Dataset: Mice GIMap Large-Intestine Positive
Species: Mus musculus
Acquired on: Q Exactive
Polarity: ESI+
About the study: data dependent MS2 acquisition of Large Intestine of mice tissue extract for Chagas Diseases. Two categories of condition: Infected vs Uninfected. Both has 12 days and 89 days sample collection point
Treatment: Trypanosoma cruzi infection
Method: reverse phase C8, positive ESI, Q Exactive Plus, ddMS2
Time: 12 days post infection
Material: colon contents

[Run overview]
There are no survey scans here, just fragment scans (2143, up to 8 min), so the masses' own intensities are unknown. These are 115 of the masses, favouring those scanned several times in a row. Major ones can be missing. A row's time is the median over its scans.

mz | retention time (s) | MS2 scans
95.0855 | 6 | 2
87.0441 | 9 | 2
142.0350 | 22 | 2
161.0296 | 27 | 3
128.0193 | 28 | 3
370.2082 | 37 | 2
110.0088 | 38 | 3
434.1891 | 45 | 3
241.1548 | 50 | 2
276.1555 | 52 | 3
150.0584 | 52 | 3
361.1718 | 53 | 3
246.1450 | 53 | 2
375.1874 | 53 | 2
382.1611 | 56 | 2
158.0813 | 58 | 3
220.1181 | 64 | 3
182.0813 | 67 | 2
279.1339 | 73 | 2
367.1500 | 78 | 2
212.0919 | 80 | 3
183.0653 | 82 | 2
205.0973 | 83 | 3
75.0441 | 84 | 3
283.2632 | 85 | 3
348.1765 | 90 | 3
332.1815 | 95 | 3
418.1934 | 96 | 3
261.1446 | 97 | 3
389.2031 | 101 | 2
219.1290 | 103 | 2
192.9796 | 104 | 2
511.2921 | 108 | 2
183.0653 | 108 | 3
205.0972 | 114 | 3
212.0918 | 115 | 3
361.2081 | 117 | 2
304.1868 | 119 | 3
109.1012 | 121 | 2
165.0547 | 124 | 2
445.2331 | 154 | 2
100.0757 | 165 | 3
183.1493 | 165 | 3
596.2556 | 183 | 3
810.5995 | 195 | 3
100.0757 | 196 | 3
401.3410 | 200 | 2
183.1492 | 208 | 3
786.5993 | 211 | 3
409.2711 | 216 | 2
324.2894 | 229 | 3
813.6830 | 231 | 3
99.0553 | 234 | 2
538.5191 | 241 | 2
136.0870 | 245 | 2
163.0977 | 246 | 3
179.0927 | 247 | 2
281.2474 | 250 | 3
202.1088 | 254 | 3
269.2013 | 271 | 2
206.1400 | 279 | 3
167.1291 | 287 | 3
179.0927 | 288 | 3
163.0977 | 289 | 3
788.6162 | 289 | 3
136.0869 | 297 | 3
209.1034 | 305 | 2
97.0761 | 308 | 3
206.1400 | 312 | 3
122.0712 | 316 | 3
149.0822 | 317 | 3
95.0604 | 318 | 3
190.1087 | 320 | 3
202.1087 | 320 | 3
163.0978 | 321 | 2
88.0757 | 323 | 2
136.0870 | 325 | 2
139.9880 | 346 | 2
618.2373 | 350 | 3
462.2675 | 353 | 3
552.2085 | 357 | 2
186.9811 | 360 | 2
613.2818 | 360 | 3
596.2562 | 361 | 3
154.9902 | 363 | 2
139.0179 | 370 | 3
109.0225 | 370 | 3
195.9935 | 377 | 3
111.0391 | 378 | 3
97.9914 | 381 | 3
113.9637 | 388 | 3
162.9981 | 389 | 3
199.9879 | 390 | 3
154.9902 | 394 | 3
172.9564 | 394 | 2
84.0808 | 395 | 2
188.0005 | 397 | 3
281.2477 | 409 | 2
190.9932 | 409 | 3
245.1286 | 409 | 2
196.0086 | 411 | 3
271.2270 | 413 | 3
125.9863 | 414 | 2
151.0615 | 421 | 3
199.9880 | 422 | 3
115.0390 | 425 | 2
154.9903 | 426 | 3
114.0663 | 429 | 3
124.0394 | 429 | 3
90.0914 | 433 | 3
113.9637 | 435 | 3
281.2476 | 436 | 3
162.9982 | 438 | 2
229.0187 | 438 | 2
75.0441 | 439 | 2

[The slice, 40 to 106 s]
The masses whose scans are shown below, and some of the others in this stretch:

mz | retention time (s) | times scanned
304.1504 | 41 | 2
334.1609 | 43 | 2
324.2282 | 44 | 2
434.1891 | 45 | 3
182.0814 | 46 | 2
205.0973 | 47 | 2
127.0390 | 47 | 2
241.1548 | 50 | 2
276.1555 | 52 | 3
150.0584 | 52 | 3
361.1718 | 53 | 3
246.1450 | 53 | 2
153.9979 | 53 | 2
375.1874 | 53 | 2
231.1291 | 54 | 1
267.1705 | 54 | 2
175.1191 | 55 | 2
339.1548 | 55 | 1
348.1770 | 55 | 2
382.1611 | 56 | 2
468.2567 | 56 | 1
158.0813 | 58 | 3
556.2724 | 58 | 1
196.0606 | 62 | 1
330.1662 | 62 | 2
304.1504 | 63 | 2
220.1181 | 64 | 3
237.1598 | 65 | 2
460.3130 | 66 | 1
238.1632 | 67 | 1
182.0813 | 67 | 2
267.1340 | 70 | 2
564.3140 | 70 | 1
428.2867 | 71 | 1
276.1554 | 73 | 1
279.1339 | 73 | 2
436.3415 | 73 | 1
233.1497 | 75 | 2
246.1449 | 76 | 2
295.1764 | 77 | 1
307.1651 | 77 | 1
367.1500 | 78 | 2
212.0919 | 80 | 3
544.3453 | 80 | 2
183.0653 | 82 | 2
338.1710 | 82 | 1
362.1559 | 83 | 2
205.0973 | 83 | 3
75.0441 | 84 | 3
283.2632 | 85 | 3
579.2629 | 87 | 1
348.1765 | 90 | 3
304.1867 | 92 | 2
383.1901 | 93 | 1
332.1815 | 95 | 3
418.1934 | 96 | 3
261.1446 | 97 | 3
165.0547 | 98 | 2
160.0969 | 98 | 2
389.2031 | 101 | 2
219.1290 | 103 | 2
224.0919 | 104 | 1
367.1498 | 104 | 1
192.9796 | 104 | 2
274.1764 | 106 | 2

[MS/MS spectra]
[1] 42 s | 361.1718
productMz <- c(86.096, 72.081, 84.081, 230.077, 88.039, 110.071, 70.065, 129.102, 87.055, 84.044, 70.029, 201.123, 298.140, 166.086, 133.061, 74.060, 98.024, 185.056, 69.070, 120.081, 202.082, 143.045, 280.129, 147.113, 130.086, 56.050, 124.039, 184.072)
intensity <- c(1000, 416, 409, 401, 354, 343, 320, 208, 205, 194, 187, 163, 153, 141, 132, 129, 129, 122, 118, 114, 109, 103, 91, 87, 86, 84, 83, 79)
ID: Ion C14H25N4O7+, likely [M+H]+ of C14H24N4O7; structure open.

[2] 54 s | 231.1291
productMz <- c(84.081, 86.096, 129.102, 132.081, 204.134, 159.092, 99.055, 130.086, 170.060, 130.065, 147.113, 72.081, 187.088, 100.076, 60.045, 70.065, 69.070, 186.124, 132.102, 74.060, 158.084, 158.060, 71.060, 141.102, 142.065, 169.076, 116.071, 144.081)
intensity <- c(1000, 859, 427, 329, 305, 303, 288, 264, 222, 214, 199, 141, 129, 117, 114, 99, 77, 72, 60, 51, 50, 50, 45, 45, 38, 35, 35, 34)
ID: Fragments with one fitting formula: 129.102 C6H13N2O+, 99.055 C4H7N2O+, 86.096 C5H12N+, 84.081 C5H10N+, 72.081 C4H10N+. Possible markers: 86.096 (leucine or isoleucine immonium), 84.081 (lysine or pipecolate immonium). No confident formula. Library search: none.

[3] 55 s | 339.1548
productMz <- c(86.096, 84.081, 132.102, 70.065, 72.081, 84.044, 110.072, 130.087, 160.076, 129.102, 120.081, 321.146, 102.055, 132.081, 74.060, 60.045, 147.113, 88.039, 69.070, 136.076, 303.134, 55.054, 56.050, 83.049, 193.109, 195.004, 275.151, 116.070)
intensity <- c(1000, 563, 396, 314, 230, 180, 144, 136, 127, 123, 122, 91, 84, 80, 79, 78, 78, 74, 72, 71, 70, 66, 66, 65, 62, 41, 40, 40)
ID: Peaks explained: 132.102 C6H14NO2+, 86.096 C5H12N+, 84.081 C5H10N+, 70.065 C4H8N+. Best ion formula, uncertain: C16H23N2O6+. Likely class: Carboxylic acids and derivatives.

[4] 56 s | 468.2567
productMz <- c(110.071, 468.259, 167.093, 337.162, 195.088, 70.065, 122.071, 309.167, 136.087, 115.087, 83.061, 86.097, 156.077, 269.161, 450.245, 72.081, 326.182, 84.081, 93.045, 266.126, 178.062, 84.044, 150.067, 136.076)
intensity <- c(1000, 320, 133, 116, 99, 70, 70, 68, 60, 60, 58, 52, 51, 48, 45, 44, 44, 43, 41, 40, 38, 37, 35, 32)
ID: Ion C20H34N7O6+, likely [M+H]+ of C20H33N7O6; structure open.

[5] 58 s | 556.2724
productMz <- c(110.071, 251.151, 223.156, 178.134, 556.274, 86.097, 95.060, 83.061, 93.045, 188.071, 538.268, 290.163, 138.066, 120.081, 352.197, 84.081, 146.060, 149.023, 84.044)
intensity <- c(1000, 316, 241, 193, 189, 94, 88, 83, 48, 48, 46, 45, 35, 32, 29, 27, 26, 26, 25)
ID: Assigned ions: 251.151 C12H19N4O2+, 110.071 C5H8N3+. Ion C23H38N7O9+, likely [M+H]+ of C23H37N7O9; structure open.

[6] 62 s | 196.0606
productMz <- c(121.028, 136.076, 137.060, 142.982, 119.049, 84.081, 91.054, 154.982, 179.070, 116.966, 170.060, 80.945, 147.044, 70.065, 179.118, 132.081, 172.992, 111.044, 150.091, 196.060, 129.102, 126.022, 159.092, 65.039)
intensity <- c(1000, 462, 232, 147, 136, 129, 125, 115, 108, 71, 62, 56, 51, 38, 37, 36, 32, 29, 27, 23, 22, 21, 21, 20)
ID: Ion C9H10NO4+, likely [M+H]+ of C9H9NO4; structure open.
Structure candidates for C9H9NO4 [M+H]+, most likely first:
- 4-Hydroxyhippuric acid, O=C(O)CNC(=O)c1ccc(O)cc1 (0.09)
- m-Hydroxyhippuric acid, O=C(O)CNC(=O)c1cccc(O)c1 (0.08)
- Salicyluric acid, O=C(O)CNC(=O)c1ccccc1O (0.05)
- other (0.78)

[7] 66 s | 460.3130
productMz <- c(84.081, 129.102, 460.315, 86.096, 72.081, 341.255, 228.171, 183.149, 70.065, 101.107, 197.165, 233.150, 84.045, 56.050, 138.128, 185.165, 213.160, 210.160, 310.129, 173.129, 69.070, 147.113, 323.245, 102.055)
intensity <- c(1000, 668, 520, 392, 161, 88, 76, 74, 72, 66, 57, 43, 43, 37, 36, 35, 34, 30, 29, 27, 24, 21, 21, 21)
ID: Fragment formulas: 341.255 C17H33N4O3+, 228.171 C11H22N3O2+, 129.102 C6H13N2O+, 86.096 C5H12N+, 84.081 C5H10N+, 72.081 C4H10N+. Ion C21H42N5O6+, likely [M+H]+ of C21H41N5O6; structure open.
Structure candidates for C21H41N5O6 [M+H]+, most likely first:
- CC(C)CC(NC(=O)C(NC(=O)C(N)CCCCN)C(C)C)C(=O)NC(C(=O)O)C(C)O (in silico) (0.08)
- CCC(C)C(NC(=O)C(NC(=O)C(N)CCCCN)C(C)C)C(=O)NC(C(=O)O)C(C)O (in silico) (0.03)
- other (0.89)

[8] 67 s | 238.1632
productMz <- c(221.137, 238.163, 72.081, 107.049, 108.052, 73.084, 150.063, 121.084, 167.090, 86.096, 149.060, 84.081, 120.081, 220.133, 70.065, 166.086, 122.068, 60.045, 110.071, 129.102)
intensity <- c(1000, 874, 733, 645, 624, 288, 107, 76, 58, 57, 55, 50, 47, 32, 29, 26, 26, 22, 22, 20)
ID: Neutral losses: NH3 to 221.137. Ion formula C13H21N2O2+; adduct and structure open. The selected precursor is its M+1 isotope peak.

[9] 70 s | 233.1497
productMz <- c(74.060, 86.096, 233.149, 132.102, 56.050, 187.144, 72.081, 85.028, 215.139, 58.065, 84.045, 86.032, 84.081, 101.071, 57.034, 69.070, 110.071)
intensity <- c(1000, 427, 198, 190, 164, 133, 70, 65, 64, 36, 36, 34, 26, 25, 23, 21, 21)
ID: Ion formula C10H21N2O4+; adduct and structure open. Likely class: Carboxylic acids and derivatives.

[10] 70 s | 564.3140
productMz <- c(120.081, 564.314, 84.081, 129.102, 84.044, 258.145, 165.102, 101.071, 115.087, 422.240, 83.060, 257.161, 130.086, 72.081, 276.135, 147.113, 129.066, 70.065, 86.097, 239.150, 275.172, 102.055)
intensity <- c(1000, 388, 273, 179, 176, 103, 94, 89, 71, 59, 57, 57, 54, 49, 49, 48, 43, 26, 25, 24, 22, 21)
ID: Peaks explained: 129.102 C6H13N2O+, 120.081 C8H10N+, 84.081 C5H10N+. Ion C26H42N7O7+, likely [M+H]+ of C26H41N7O7; structure open. Likely class: Polypeptides.
Structure candidates for C26H41N7O7 [M+H]+, most likely first:
- CC(N)C(=O)NC(C)C(=O)NC(Cc1ccccc1)C(=O)NC(CCC(N)=O)C(=O)NC(CCCCN)C(=O)O (in silico) (0.21)
- other (0.79)

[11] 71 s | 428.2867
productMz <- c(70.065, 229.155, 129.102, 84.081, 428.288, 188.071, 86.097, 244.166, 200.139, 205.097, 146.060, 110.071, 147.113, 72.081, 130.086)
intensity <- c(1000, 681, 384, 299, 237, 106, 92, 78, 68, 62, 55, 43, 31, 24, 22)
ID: Peaks explained: 229.155 C11H21N2O3+, 129.102 C6H13N2O+, 70.065 C4H8N+. Ion C20H38N5O5+, likely [M+H]+ of C20H37N5O5; structure open.

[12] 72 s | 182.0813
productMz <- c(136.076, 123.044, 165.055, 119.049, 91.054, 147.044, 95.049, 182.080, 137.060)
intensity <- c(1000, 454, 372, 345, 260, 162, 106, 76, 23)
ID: Assigned ions: 165.055 C9H9O3+, 136.076 C8H10NO+, 123.044 C7H7O2+, 119.049 C8H7O+. Ion formula C9H12NO3+; adduct and structure open. Likely class: Carboxylic acids and derivatives.

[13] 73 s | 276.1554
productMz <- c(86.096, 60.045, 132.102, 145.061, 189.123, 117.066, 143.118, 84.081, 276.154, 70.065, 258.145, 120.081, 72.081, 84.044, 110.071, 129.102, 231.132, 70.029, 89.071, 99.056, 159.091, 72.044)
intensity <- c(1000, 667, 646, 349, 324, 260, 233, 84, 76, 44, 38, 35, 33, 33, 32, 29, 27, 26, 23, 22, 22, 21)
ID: Ion C11H22N3O5+, likely [M+H]+ of C11H21N3O5; structure open.
Structure candidates for C11H21N3O5 [M+H]+, most likely first:
- Ser-Gly-Leu, CC(C)CC(NC(=O)CNC(=O)C(N)CO)C(=O)O (0.45)
- Ser-Gly-Ile, CCC(C)C(NC(=O)CNC(=O)C(N)CO)C(=O)O (0.05)
- other (0.50)

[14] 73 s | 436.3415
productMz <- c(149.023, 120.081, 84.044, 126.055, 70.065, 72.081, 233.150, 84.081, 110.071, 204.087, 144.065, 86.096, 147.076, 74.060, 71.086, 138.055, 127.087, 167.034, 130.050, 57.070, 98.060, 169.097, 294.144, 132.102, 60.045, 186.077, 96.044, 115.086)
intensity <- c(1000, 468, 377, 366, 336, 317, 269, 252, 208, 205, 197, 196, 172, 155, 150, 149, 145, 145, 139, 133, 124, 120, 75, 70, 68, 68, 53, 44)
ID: Ion formula C26H46NO4+; adduct and structure open.

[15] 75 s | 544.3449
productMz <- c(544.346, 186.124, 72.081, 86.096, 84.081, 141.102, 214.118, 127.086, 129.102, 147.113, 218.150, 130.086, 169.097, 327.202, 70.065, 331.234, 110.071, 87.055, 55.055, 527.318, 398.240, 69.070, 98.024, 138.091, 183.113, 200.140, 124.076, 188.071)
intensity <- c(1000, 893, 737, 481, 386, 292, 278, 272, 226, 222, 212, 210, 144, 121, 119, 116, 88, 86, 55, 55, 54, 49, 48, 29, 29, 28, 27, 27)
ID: Fragment formulas: 186.124 C8H16N3O2+, 72.081 C4H10N+. Ion C24H46N7O7+, likely [M+H]+ of C24H45N7O7; structure open. Likely class: Carboxylic acids and derivatives.
Structure candidates for C24H45N7O7 [M+H]+, most likely first:
- CCC(C)C(NC(=O)C(NC(=O)C(N)CC(N)=O)C(C)C)C(=O)NC(C)C(=O)NC(CCCCN)C(=O)O (in silico) (0.11)
- other (0.89)

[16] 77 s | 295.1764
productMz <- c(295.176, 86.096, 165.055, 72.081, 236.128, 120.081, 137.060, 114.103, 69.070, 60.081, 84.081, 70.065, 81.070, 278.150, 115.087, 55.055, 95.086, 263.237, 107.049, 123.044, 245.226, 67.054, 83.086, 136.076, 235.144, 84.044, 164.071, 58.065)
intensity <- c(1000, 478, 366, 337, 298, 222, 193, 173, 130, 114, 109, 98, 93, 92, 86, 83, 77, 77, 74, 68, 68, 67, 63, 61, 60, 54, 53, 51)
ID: Ion C14H23N4O3+, likely [M+H]+ of C14H22N4O3; structure open.
Structure candidates for C14H22N4O3 [M+H]+, most likely first:
- N=C(N)NCCCCNC(=O)CCc1cc(O)cc(O)c1 (in silico) (0.17)
- other (0.83)

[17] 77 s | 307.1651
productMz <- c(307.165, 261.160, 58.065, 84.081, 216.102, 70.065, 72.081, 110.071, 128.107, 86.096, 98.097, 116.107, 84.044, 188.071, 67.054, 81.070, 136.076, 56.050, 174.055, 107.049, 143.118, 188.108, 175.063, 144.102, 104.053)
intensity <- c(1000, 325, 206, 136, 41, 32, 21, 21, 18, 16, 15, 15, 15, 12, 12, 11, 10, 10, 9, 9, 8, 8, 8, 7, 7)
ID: Fragments: 261.160 C15H21N2O2+, 216.102 C13H14NO2+, 84.081 C5H10N+, 58.065 C3H8N+. Ion formula C16H23N2O4+; adduct and structure open.

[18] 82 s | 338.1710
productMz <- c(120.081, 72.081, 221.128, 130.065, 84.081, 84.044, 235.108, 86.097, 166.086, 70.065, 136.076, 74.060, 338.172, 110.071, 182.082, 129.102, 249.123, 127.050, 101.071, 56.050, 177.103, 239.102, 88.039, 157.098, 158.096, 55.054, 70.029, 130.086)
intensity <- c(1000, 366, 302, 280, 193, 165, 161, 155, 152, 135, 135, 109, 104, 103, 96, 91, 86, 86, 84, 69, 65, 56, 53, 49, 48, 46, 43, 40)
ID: Ion C16H24N3O5+, likely [M+H]+ of C16H23N3O5; structure open.

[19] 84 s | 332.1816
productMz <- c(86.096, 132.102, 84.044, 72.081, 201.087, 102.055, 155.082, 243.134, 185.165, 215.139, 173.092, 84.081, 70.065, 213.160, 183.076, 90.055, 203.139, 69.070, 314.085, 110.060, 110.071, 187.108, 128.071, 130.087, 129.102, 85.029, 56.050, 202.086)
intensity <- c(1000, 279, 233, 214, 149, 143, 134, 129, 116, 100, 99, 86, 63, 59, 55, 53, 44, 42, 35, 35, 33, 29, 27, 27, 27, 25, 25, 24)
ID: Ion C14H26N3O6+, likely [M+H]+ of C14H25N3O6; structure open.
Structure candidates for C14H25N3O6 [M+H]+, most likely first:
- Glu-Ala-Ile, CCC(C)C(NC(=O)C(C)NC(=O)C(N)CCC(=O)O)C(=O)O (0.06)
- Ala-Glu-Ile, CCC(C)C(NC(=O)C(CCC(=O)O)NC(=O)C(C)N)C(=O)O (0.05)
- other (0.89)

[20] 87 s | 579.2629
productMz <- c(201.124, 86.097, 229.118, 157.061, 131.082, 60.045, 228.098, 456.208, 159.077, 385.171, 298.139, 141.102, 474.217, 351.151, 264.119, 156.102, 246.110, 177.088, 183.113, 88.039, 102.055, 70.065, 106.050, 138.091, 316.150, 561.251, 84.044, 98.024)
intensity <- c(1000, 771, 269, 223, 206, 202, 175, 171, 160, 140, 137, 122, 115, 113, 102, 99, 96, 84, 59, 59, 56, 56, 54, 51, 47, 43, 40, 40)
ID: Ion C22H39N6O12+, likely [M+H]+ of C22H38N6O12; structure open. Likely class: Polypeptides.

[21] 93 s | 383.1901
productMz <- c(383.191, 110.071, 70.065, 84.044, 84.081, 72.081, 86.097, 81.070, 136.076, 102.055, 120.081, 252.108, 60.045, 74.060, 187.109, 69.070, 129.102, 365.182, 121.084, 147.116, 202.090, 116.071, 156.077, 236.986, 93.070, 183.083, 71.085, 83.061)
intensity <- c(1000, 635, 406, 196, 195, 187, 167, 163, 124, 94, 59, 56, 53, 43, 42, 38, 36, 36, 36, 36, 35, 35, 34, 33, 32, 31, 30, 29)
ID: Ion C15H28N4NaO6+, likely [M+Na]+ of C15H28N4O6; structure open. This ion alone may not settle the call.

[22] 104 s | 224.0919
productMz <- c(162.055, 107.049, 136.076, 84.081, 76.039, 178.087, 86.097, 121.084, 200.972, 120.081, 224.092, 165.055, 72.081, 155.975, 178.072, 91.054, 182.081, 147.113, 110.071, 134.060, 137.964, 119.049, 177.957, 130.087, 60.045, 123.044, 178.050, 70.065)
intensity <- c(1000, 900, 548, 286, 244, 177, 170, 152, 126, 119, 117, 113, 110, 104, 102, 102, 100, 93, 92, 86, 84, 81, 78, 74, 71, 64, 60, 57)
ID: Fragments: 178.087 C10H12NO2+, 162.055 C9H8NO2+, 136.076 C8H10NO+, 107.049 C7H7O+, 84.081 C5H10N+, 76.039 C2H6NO2+. Ion formula C11H14NO4+; adduct and structure open. Likely class: Carboxylic acids and derivatives. Possibly formed in the source.

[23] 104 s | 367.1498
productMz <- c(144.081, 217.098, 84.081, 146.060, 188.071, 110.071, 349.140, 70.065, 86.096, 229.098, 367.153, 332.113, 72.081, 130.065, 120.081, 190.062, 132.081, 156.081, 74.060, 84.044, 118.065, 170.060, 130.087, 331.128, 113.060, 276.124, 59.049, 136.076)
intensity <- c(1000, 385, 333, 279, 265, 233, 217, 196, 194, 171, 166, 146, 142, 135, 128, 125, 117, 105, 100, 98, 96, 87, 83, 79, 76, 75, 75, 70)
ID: Neutral losses: H2O to 349.140, H2O + NH3 to 332.113. Assigned ions: 217.098 C12H13N2O2+, 146.060 C9H8NO+, 144.081 C10H10N+, 84.081 C5H10N+. [M+H]+ of C17H22N2O7; a weak lead is 1-beta-D-Glucopyranosyl-L-tryptophan, NC(Cc1cn(C2OC(CO)C(O)C(O)C2O)c2ccccc12)C(=O)O or something close to it.
Structure candidates for C17H22N2O7 [M+H]+, most likely first:
- 1-beta-D-Glucopyranosyl-L-tryptophan, NC(Cc1cn(C2OC(CO)C(O)C(O)C2O)c2ccccc12)C(=O)O (0.36)
- Tryptophan 2-C-mannoside, NC(Cc1c(C2OC(CO)C(O)C(O)C2O)[nH]c2ccccc12)C(=O)O (0.06)
- other (0.58)

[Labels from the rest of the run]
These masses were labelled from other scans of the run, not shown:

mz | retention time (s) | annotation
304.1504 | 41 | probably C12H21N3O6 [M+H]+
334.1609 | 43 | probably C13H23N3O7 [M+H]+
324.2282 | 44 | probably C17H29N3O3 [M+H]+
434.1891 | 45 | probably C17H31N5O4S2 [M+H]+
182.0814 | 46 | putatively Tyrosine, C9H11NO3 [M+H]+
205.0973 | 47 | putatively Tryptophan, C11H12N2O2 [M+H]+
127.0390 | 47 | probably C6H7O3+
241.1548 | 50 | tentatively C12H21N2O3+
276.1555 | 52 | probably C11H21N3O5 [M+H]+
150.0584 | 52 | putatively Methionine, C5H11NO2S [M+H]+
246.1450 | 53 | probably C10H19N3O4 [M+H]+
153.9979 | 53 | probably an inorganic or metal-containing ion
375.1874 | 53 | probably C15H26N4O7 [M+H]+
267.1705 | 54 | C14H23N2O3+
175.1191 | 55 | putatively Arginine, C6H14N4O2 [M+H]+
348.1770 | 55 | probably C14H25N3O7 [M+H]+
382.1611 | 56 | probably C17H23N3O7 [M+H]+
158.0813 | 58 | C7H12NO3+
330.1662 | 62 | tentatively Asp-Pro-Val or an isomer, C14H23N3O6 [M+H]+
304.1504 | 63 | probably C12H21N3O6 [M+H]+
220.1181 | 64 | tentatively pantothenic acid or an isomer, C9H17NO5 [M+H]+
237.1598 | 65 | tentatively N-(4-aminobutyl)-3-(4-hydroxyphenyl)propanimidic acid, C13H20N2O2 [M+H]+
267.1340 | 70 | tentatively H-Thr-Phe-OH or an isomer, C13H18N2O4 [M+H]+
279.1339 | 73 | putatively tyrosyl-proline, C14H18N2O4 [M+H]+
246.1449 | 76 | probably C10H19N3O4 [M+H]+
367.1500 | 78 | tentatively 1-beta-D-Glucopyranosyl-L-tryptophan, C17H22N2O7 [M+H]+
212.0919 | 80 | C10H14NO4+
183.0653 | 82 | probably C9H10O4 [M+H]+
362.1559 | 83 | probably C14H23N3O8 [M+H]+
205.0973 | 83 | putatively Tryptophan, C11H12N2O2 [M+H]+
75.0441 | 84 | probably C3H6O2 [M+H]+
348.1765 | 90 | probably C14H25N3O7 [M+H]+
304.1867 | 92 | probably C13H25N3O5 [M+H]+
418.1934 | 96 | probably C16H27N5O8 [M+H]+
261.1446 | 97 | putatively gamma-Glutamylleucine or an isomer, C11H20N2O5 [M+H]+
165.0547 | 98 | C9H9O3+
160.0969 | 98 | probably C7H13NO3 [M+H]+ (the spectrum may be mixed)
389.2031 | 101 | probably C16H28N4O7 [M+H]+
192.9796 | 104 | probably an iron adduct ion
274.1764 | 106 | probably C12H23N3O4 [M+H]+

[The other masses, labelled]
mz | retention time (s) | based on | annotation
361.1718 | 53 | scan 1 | probably C14H24N4O7 [M+H]+
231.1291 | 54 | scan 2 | no label
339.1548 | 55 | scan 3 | tentatively C16H23N2O6+
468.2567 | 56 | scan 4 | probably C20H33N7O6 [M+H]+
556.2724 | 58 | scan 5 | probably C23H37N7O9 [M+H]+
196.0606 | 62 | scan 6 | probably C9H9NO4 [M+H]+
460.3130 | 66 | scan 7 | probably C21H41N5O6 [M+H]+
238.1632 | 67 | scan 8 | perhaps an isotope peak of C13H21N2O2+
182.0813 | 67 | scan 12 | C9H12NO3+
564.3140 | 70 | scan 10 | probably C26H41N7O7 [M+H]+
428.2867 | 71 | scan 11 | probably C20H37N5O5 [M+H]+
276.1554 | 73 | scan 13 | probably C11H21N3O5 [M+H]+
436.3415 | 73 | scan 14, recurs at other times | C26H46NO4+ (perhaps background, or a peak's tail)
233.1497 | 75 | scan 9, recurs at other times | C10H21N2O4+ (perhaps background, or a peak's tail)
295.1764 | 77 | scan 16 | probably C14H22N4O3 [M+H]+
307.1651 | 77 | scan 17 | C16H23N2O4+
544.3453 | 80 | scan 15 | probably C24H45N7O7 [M+H]+
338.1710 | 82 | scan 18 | probably C16H23N3O5 [M+H]+
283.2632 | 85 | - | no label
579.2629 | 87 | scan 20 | probably C22H38N6O12 [M+H]+
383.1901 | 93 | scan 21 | probably C15H28N4O6 [M+Na]+
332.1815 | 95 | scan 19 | probably C14H25N3O6 [M+H]+
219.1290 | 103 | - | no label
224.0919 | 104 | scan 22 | C11H14NO4+
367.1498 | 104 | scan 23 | tentatively 1-beta-D-Glucopyranosyl-L-tryptophan or an isomer, C17H22N2O7 [M+H]+